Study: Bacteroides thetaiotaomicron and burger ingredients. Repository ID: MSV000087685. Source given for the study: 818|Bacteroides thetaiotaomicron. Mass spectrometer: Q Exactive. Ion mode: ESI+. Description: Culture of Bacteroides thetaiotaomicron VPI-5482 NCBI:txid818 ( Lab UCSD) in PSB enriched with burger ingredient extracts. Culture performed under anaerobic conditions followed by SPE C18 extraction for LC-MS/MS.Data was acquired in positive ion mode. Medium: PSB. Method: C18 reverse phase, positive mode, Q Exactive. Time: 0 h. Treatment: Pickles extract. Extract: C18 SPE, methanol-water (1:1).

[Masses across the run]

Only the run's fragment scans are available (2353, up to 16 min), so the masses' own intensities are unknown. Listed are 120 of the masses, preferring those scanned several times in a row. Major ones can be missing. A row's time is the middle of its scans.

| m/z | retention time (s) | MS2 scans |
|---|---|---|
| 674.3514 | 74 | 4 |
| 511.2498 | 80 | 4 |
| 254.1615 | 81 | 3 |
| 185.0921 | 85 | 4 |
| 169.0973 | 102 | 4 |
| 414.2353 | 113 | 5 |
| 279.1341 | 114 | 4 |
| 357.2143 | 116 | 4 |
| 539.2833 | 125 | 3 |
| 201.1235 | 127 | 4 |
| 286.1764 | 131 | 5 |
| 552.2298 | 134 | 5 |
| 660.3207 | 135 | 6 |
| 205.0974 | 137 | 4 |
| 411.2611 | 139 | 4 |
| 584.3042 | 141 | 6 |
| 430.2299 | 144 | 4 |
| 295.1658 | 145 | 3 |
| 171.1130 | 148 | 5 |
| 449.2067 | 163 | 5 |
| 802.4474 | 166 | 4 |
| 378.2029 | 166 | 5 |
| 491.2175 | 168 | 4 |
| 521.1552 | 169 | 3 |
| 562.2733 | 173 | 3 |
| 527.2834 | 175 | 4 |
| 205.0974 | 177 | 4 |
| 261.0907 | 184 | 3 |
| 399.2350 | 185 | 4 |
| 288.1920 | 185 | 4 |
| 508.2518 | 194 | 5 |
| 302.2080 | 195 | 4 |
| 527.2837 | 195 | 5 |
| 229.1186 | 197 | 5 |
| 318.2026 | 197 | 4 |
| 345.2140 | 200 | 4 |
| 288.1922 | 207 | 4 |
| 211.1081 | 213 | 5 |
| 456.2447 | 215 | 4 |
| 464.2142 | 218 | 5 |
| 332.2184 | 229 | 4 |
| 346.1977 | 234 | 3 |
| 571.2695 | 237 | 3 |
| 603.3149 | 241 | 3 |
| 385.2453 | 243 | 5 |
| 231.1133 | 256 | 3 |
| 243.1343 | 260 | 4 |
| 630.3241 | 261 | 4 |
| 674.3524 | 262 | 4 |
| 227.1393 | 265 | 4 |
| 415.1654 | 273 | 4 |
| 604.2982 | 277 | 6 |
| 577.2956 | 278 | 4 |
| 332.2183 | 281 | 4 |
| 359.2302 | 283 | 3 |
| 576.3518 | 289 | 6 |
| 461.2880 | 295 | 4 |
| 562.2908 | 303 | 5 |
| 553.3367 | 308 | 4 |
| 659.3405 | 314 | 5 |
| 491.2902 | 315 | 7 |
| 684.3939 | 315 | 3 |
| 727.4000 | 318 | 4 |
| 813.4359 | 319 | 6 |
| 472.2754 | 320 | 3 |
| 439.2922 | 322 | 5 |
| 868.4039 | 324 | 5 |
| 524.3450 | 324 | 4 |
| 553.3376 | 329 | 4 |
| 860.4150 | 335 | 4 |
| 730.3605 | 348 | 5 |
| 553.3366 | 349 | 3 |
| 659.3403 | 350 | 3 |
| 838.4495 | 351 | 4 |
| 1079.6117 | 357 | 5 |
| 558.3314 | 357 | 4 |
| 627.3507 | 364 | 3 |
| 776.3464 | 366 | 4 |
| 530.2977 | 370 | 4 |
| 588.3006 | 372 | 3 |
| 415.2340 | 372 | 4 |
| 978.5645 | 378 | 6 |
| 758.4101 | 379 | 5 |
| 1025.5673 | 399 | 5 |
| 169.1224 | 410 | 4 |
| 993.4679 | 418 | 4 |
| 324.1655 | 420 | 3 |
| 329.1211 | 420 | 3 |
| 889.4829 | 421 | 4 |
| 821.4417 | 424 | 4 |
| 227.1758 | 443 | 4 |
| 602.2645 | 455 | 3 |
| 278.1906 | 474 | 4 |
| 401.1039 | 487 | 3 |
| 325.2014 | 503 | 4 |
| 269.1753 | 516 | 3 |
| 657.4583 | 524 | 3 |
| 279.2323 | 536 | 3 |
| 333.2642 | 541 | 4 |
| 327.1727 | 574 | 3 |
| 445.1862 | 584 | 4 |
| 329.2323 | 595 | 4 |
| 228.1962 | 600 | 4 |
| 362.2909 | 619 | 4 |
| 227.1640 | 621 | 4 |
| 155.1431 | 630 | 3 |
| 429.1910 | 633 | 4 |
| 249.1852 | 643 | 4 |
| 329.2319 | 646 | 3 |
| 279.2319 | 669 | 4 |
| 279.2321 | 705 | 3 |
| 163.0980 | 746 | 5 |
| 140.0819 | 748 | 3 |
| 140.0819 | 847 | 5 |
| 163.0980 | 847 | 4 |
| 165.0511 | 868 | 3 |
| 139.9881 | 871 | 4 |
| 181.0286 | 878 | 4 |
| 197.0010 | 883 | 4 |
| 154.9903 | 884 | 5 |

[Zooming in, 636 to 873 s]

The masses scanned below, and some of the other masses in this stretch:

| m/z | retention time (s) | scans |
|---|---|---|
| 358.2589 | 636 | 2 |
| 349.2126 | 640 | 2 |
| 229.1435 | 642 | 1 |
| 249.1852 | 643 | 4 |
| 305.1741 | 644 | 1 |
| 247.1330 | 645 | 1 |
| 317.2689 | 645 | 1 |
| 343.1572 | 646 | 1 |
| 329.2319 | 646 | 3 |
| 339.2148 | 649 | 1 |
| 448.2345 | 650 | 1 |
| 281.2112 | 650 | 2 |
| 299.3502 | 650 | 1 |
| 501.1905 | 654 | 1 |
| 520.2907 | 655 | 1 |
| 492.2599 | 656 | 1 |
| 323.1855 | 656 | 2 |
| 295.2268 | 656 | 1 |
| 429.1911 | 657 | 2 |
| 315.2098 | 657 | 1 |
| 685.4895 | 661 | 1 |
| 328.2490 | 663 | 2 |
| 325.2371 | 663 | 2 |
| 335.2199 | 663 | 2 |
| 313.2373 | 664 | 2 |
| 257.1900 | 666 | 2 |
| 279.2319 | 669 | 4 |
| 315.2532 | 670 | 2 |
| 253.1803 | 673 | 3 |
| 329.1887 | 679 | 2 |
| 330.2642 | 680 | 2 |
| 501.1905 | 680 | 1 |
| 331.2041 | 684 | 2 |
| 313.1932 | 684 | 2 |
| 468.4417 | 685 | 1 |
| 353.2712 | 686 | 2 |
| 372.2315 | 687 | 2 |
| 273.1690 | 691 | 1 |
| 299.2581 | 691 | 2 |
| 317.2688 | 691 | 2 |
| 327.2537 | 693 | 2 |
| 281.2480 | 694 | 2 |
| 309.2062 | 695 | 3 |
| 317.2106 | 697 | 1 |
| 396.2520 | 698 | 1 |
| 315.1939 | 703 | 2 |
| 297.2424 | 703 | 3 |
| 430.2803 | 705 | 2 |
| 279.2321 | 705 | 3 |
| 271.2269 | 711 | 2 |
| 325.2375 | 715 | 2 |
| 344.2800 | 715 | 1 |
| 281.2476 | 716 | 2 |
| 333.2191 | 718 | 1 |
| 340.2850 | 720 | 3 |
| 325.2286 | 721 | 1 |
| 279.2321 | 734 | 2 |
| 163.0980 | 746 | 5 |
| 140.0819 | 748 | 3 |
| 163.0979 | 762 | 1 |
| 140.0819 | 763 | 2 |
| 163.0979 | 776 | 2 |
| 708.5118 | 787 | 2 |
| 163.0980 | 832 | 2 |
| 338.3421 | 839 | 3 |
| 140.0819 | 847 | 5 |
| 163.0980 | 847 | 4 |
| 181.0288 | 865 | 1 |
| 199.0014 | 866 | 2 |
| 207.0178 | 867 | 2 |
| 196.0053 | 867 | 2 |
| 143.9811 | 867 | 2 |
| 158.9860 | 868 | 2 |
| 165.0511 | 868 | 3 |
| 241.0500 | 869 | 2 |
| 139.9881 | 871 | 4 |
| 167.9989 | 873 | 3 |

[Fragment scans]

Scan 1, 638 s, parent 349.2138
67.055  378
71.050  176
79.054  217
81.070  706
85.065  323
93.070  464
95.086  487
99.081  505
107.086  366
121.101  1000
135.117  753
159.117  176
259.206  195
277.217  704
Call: Small ions: 159.117 C12H15+, 135.117 C10H15+, 121.101 C9H13+, 107.086 C8H11+, 99.081 C6H11O+, 95.086 C7H11+, 93.070 C7H9+, 85.065 C5H9O+, 81.070 C6H9+, 79.054 C6H7+, 71.050 C4H7O+, 67.055 C5H7+. Tentative formulas, best first: C17H34O5P+, score 0.41; C19H29N2O4+, score 0.14; C22H30NaO2+, score 0.09. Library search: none.

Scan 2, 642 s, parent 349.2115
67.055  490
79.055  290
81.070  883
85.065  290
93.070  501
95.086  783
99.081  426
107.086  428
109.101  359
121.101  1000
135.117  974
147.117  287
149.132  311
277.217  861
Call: Small ions: 149.132 C11H17+, 147.117 C11H15+, 135.117 C10H15+, 121.101 C9H13+, 109.101 C8H13+, 107.086 C8H11+, 99.081 C6H11O+, 95.086 C7H11+, 93.070 C7H9+, 85.065 C5H9O+, 81.070 C6H9+, 79.055 C6H7+, 67.055 C5H7+. Tentative formulas, best first: C19H29N2O4+, score 0.25. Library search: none.

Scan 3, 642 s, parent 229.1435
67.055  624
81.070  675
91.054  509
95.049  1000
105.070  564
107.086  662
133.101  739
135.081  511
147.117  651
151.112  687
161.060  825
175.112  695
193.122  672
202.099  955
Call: Losses from the precursor: 2 H2O to 193.122, 3 H2O to 175.112. Small ions: 151.112 C10H15O+, 107.086 C8H11+, 95.049 C6H7O+, 81.070 C6H9+, 67.055 C5H7+. Formula: undetermined. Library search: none.

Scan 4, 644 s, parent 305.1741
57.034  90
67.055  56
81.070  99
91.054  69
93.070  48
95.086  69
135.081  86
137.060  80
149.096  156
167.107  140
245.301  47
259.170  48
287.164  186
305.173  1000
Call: Tentative composition C16H26NaO4+. Another ion of the same compound would help confirm this.
Peaks: 305.173 = precursor; 167.107 = C10H15O2+; 149.096 = C10H13O+; 137.060 = C8H9O2+; 135.081 = C9H11O+; 95.086 = C7H11+; 93.070 = C7H9+; 91.054 = C7H7+; 81.070 = C6H9+; 67.055 = C5H7+; 57.034 = C3H5O+

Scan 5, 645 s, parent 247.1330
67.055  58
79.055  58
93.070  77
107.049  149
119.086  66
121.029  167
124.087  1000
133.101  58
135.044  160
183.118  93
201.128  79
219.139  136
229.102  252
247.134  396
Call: Tentative composition C15H19O3+.

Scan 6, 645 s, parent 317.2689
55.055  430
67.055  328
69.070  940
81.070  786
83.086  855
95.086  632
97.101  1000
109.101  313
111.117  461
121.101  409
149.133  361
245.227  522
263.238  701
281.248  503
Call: [M+H]+ of C18H36O4; probably 9,10-Dihydroxystearic acid, CCCCCCCCC(O)C(O)CCCCCCCC(=O)O or a near isomer.
Peaks: 281.248 = C18H33O2+; 263.238 = C18H31O+; 245.227 = C18H29+; 149.133 = C11H17+; 121.101 = C9H13+; 111.117 = C8H15+; 109.101 = C8H13+; 97.101 = C7H13+; 95.086 = C7H11+; 83.086 = C6H11+; 81.070 = C6H9+; 69.070 = C5H9+; 67.055 = C5H7+; 55.055 = C4H7+

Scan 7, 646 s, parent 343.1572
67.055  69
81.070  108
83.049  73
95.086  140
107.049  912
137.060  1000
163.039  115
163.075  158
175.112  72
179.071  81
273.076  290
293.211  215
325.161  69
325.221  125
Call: Small ions: 107.049 C7H7O+, 95.086 C7H11+, 83.049 C5H7O+, 81.070 C6H9+, 67.055 C5H7+. Tentative formulas, best first: C17H27O5S+, score 0.32. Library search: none.

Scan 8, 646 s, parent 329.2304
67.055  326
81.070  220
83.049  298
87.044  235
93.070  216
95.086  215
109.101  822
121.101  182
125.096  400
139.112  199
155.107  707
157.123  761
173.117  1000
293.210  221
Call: Losses from the precursor: 2 H2O to 293.210. Small ions: 125.096 C8H13O+, 121.101 C9H13+, 109.101 C8H13+, 95.086 C7H11+, 93.070 C7H9+, 87.044 C4H7O2+, 83.049 C5H7O+, 81.070 C6H9+, 67.055 C5H7+. Tentative formulas, best first: C16H34NaO5+, score 0.10. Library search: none.

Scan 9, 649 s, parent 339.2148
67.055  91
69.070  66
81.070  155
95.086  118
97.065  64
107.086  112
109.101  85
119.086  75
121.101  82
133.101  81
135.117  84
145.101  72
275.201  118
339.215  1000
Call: Tentative composition C17H32NaO5+. Another ion of the same compound would help confirm this.
Peaks: 339.215 = precursor; 145.101 = C11H13+; 135.117 = C10H15+; 133.101 = C10H13+; 121.101 = C9H13+; 119.086 = C9H11+; 109.101 = C8H13+; 107.086 = C8H11+; 97.065 = C6H9O+; 95.086 = C7H11+; 81.070 = C6H9+; 69.070 = C5H9+; 67.055 = C5H7+

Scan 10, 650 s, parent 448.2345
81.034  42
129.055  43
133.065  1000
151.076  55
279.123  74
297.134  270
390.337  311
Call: Likely formula C24H30O7 ([M+NH4]+, ion C24H34NO7+). Class: Benzene and substituted derivatives.
Peaks: 297.134 = C15H21O6+; 279.123 = C15H19O5+; 151.076 = C9H11O2+; 133.065 = C9H9O+; 129.055 = C6H9O3+; 81.034 = C5H5O+

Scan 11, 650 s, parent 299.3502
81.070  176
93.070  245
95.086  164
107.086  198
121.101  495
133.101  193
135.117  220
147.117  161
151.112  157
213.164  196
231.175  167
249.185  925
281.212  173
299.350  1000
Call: Small ions: 95.086 C7H11+, 93.070 C7H9+, 81.070 C6H9+. Formula: undetermined. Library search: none.

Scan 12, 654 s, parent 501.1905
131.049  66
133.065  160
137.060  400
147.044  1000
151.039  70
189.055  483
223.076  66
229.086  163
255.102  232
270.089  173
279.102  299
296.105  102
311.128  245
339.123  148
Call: Tentative composition C30H29O7+.
Peaks: 339.123 = C20H19O5+; 311.128 = C19H19O4+; 296.105 = C18H16O4+•; 279.102 = C18H15O3+; 270.089 = C16H14O4+•; 255.102 = C16H15O3+; 229.086 = C14H13O3+; 223.076 = C15H11O2+; 189.055 = C11H9O3+; 151.039 = C8H7O3+; 147.044 = C9H7O2+; 137.060 = C8H9O2+; 133.065 = C9H9O+; 131.049 = C9H7O+

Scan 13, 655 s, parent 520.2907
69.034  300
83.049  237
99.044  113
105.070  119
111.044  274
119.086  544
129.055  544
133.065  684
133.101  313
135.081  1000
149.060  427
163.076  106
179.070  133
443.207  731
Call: Likely formula C28H38O8 ([M+NH4]+, ion C28H42NO8+).
Peaks: 443.207 = C25H31O7+; 179.070 = C10H11O3+; 163.076 = C10H11O2+; 149.060 = C9H9O2+; 135.081 = C9H11O+; 133.101 = C10H13+; 133.065 = C9H9O+; 129.055 = C6H9O3+; 119.086 = C9H11+; 111.044 = C6H7O2+; 105.070 = C8H9+; 99.044 = C5H7O2+; 83.049 = C5H7O+; 69.034 = C4H5O+

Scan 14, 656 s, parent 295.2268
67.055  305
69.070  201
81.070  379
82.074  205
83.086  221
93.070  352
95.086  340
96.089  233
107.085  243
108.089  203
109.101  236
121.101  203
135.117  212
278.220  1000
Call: Ion formula C18H31O3+; adduct and structure open.
Peaks: 135.117 = C10H15+; 121.101 = C9H13+; 109.101 = C8H13+; 107.085 = C8H11+; 95.086 = C7H11+; 93.070 = C7H9+; 83.086 = C6H11+; 81.070 = C6H9+; 69.070 = C5H9+; 67.055 = C5H7+

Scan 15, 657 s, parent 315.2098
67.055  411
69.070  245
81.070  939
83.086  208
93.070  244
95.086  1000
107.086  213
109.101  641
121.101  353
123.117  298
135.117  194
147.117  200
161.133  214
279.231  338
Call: Small ions: 161.133 C12H17+, 147.117 C11H15+, 135.117 C10H15+, 123.117 C9H15+, 121.101 C9H13+, 109.101 C8H13+, 107.086 C8H11+, 95.086 C7H11+, 93.070 C7H9+, 83.086 C6H11+, 81.070 C6H9+, 69.070 C5H9+, 67.055 C5H7+. Tentative formulas, best first: C24H27+, score 0.44; C16H31N2O2S+, score 0.15. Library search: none.

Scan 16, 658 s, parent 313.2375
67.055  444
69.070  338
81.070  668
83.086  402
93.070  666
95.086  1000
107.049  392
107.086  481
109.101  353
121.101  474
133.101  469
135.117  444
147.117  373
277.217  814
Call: Tentatively the lipid FA 18:1;O3 (C18H34O5, [M+H-H2O]+).
Peaks: 277.217 = C18H29O2+; 147.117 = C11H15+; 135.117 = C10H15+; 133.101 = C10H13+; 121.101 = C9H13+; 109.101 = C8H13+; 107.086 = C8H11+; 107.049 = C7H7O+; 95.086 = C7H11+; 93.070 = C7H9+; 83.086 = C6H11+; 81.070 = C6H9+; 69.070 = C5H9+; 67.055 = C5H7+

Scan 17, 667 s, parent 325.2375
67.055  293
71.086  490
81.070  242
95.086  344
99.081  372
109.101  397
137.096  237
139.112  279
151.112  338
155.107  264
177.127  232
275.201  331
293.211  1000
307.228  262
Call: Tentatively the lipid FA 18:3;O2 methyl ester (C19H32O4, [M+H]+).
Peaks: 307.228 = C19H31O3+; 293.211 = C18H29O3+; 275.201 = C18H27O2+; 177.127 = C12H17O+; 155.107 = C9H15O2+; 151.112 = C10H15O+; 139.112 = C9H15O+; 137.096 = C9H13O+; 109.101 = C8H13+; 99.081 = C6H11O+; 95.086 = C7H11+; 81.070 = C6H9+; 71.086 = C5H11+; 67.055 = C5H7+

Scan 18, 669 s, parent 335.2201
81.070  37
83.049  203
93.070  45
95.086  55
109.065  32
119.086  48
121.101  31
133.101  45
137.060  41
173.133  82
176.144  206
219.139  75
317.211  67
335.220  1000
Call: Tentative composition C18H32NaO4+. This scan alone may not settle the call.
Peaks: 335.220 = precursor; 173.133 = C13H17+; 137.060 = C8H9O2+; 133.101 = C10H13+; 121.101 = C9H13+; 119.086 = C9H11+; 109.065 = C7H9O+; 95.086 = C7H11+; 93.070 = C7H9+; 83.049 = C5H7O+; 81.070 = C6H9+

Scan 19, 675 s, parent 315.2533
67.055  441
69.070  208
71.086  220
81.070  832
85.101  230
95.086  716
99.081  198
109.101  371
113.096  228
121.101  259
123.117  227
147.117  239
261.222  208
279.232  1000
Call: Likely formula C18H34O4 ([M+H]+, ion C18H35O4+).
Peaks: 279.232 = C18H31O2+; 261.222 = C18H29O+; 147.117 = C11H15+; 123.117 = C9H15+; 121.101 = C9H13+; 113.096 = C7H13O+; 109.101 = C8H13+; 99.081 = C6H11O+; 95.086 = C7H11+; 85.101 = C6H13+; 81.070 = C6H9+; 71.086 = C5H11+; 69.070 = C5H9+; 67.055 = C5H7+

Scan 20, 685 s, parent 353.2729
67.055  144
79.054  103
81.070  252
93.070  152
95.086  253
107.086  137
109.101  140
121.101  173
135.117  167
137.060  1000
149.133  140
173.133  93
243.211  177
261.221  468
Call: Small ions: 149.133 C11H17+, 135.117 C10H15+, 121.101 C9H13+, 109.101 C8H13+, 107.086 C8H11+, 95.086 C7H11+, 93.070 C7H9+, 81.070 C6H9+, 79.054 C6H7+, 67.055 C5H7+. Formula: undetermined. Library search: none.

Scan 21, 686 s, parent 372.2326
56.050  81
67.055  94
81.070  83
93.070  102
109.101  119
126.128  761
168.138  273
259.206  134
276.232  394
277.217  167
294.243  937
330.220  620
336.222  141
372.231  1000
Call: Small ions: 168.138 C10H18NO+, 126.128 C8H16N+, 109.101 C8H13+, 93.070 C7H9+, 81.070 C6H9+, 67.055 C5H7+, 56.050 C3H6N+. Formula: undetermined. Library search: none.

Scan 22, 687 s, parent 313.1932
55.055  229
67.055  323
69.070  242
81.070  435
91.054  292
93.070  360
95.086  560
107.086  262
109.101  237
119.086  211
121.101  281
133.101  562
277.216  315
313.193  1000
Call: Losses from the precursor: HCl to 277.216. Small ions: 133.101 C10H13+, 121.101 C9H13+, 119.086 C9H11+, 109.101 C8H13+, 107.086 C8H11+, 95.086 C7H11+, 93.070 C7H9+, 91.054 C7H7+, 81.070 C6H9+, 69.070 C5H9+, 67.055 C5H7+, 55.055 C4H7+. Commonly read as 91.054 (benzyl or tropylium), though other structures fit. Tentative formulas, best first: C17H30O3P+, score 0.34. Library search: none.

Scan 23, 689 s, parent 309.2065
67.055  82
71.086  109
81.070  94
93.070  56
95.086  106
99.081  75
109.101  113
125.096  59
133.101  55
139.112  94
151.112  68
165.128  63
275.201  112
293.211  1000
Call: Ion formula C18H29O4+; adduct and structure open.

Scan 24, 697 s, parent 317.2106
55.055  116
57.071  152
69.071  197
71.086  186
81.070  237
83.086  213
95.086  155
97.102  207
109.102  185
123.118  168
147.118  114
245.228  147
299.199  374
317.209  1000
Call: Small ions: 109.102 C8H13+, 97.102 C7H13+, 95.086 C7H11+, 83.086 C6H11+, 81.070 C6H9+, 71.086 C5H11+, 69.071 C5H9+, 57.071 C4H9+. Formula: undetermined. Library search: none.

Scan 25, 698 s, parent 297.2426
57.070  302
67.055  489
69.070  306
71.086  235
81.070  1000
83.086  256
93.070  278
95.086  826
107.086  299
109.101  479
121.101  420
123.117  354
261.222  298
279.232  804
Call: Tentatively the lipid FA 18:1;O2 (C18H34O4, [M+H-H2O]+).
Peaks: 279.232 = C18H31O2+; 261.222 = C18H29O+; 123.117 = C9H15+; 121.101 = C9H13+; 109.101 = C8H13+; 107.086 = C8H11+; 95.086 = C7H11+; 93.070 = C7H9+; 83.086 = C6H11+; 81.070 = C6H9+; 71.086 = C5H11+; 69.070 = C5H9+; 67.055 = C5H7+; 57.070 = C4H9+

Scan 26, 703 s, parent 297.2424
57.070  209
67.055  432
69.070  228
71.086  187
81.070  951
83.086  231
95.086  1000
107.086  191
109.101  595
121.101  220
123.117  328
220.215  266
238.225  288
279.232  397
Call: Tentatively the lipid FA 18:1;O2 (C18H34O4, [M+H-H2O]+).
Peaks: 279.232 = C18H31O2+; 123.117 = C9H15+; 121.101 = C9H13+; 109.101 = C8H13+; 107.086 = C8H11+; 95.086 = C7H11+; 83.086 = C6H11+; 81.070 = C6H9+; 71.086 = C5H11+; 69.070 = C5H9+; 67.055 = C5H7+; 57.070 = C4H9+

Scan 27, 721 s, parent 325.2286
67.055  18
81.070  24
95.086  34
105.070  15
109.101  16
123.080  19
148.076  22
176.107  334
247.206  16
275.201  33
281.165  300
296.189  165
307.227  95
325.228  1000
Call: Tentative composition C21H29N2O+.
Peaks: 325.228 = precursor; 296.189 = C19H24N2O+•; 281.165 = C18H21N2O+; 247.206 = C17H27O+; 176.107 = C11H14NO+; 148.076 = C9H10NO+; 123.080 = C8H11O+; 109.101 = C8H13+; 105.070 = C8H9+; 95.086 = C7H11+; 81.070 = C6H9+; 67.055 = C5H7+

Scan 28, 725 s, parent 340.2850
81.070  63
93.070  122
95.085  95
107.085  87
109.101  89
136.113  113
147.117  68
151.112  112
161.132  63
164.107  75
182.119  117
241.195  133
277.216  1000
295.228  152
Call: Likely formula C20H34O3 ([M+NH4]+, ion C20H38NO3+).
Peaks: 295.228 = C18H31O3+; 277.216 = C18H29O2+; 241.195 = C18H25+; 182.119 = C10H16NO2+; 164.107 = C10H14NO+; 161.132 = C12H17+; 151.112 = C10H15O+; 147.117 = C11H15+; 109.101 = C8H13+; 107.085 = C8H11+; 95.085 = C7H11+; 93.070 = C7H9+; 81.070 = C6H9+

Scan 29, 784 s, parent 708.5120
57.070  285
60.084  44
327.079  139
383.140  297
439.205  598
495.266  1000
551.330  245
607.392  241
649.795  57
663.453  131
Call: Losses from the precursor: C2H7N to 663.453. Small ions: 57.070 C4H9+. Tentative formulas, best first: C44H71NO4P+, score 0.10. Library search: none.

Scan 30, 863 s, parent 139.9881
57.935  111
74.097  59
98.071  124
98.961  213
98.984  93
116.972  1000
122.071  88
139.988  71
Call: Probably not a sample metabolite as such: nickel adduct ion, NiC4H6N2+.

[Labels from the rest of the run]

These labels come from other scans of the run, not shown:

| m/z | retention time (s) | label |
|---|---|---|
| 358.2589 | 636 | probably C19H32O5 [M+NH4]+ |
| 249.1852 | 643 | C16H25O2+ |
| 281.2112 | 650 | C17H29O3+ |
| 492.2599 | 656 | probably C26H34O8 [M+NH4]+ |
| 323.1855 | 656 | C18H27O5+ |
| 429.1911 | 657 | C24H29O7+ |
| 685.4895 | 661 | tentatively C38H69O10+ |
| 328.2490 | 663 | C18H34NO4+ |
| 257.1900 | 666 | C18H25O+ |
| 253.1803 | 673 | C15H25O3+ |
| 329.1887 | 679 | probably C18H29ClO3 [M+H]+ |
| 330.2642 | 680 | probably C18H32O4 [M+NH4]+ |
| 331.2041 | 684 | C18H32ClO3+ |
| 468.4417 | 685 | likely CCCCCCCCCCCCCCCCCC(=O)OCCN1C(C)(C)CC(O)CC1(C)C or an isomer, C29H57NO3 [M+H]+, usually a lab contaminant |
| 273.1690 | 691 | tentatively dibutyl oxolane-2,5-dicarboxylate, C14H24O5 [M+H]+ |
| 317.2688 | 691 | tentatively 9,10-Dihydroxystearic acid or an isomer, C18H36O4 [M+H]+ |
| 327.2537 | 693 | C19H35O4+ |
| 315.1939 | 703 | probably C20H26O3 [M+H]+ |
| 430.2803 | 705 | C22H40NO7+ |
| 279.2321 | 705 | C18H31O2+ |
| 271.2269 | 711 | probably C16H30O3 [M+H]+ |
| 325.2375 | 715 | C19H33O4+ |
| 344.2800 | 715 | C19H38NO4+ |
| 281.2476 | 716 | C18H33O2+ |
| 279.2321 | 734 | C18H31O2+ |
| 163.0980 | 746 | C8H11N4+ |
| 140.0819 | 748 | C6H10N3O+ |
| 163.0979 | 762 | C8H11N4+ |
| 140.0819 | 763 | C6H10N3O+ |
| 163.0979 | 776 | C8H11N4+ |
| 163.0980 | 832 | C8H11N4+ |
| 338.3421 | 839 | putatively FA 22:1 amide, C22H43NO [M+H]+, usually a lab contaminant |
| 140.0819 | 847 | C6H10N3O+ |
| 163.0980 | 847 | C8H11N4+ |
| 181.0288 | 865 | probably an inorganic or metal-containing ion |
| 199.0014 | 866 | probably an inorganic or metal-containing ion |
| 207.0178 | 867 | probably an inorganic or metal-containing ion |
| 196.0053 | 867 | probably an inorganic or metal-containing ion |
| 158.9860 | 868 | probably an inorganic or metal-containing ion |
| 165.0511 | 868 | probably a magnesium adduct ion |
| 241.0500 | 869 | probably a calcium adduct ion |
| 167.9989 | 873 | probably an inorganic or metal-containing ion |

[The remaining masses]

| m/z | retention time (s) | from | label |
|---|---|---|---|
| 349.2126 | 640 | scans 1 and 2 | unlabelled |
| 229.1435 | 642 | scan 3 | unlabelled |
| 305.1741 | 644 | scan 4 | tentatively C16H26NaO4+ |
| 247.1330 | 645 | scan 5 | tentatively C15H19O3+ |
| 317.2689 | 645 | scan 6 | likely 9,10-Dihydroxystearic acid or an isomer, C18H36O4 [M+H]+ |
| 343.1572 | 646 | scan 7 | unlabelled |
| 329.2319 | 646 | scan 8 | unlabelled |
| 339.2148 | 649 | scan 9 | tentatively C17H32NaO5+ |
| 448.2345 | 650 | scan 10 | probably C24H30O7 [M+NH4]+ |
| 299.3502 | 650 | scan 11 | unlabelled |
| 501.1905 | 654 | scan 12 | tentatively C30H29O7+ |
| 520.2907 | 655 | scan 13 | probably C28H38O8 [M+NH4]+ |
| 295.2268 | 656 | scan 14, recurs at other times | C18H31O3+ (perhaps background, or a peak's tail) |
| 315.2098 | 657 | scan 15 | unlabelled |
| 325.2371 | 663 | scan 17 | tentatively FA 18:3;O2 methyl ester, C19H32O4 [M+H]+ |
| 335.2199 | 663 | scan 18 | tentatively C18H32NaO4+ |
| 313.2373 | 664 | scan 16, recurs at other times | tentatively FA 18:1;O3, C18H34O5 [M+H-H2O]+ (perhaps background, or a peak's tail) |
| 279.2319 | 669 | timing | probably [M+H-2H2O]+ of the molecule that gives 315.2532 (C18H34O4) |
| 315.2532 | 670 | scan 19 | probably C18H34O4 [M+H]+ |
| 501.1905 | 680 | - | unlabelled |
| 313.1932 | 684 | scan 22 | unlabelled |
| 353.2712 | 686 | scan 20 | unlabelled |
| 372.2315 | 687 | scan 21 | unlabelled |
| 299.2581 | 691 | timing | probably [M+H-H2O]+ of the molecule that gives 317.2688 (tentatively 9,10-Dihydroxystearic acid or an isomer) |
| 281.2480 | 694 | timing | probably [M+H-2H2O]+ of the molecule that gives 317.2688 (tentatively 9,10-Dihydroxystearic acid or an isomer) |
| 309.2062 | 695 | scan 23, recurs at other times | probably C18H29O4+ (perhaps background, or a peak's tail) |
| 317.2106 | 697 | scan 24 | unlabelled |
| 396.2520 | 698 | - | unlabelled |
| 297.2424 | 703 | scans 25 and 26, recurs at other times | tentatively FA 18:1;O2, C18H34O4 [M+H-H2O]+ (perhaps background, or a peak's tail) |
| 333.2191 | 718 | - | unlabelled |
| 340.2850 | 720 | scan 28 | probably C20H34O3 [M+NH4]+ |
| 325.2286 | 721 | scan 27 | tentatively C21H29N2O+ |
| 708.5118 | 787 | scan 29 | unlabelled |
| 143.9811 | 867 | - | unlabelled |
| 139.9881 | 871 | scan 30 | probably a nickel adduct ion |

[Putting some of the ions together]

- At 670 s, 2 masses probably come from one molecule, C18H34O4: 315.2532 [M+H]+ and 279.2319 [M+H-2H2O]+.
- At 691 s, 3 masses probably come from one molecule, tentatively 9,10-Dihydroxystearic acid or an isomer (C18H36O4): 317.2688 [M+H]+, 299.2581 [M+H-H2O]+ and 281.2480 [M+H-2H2O]+.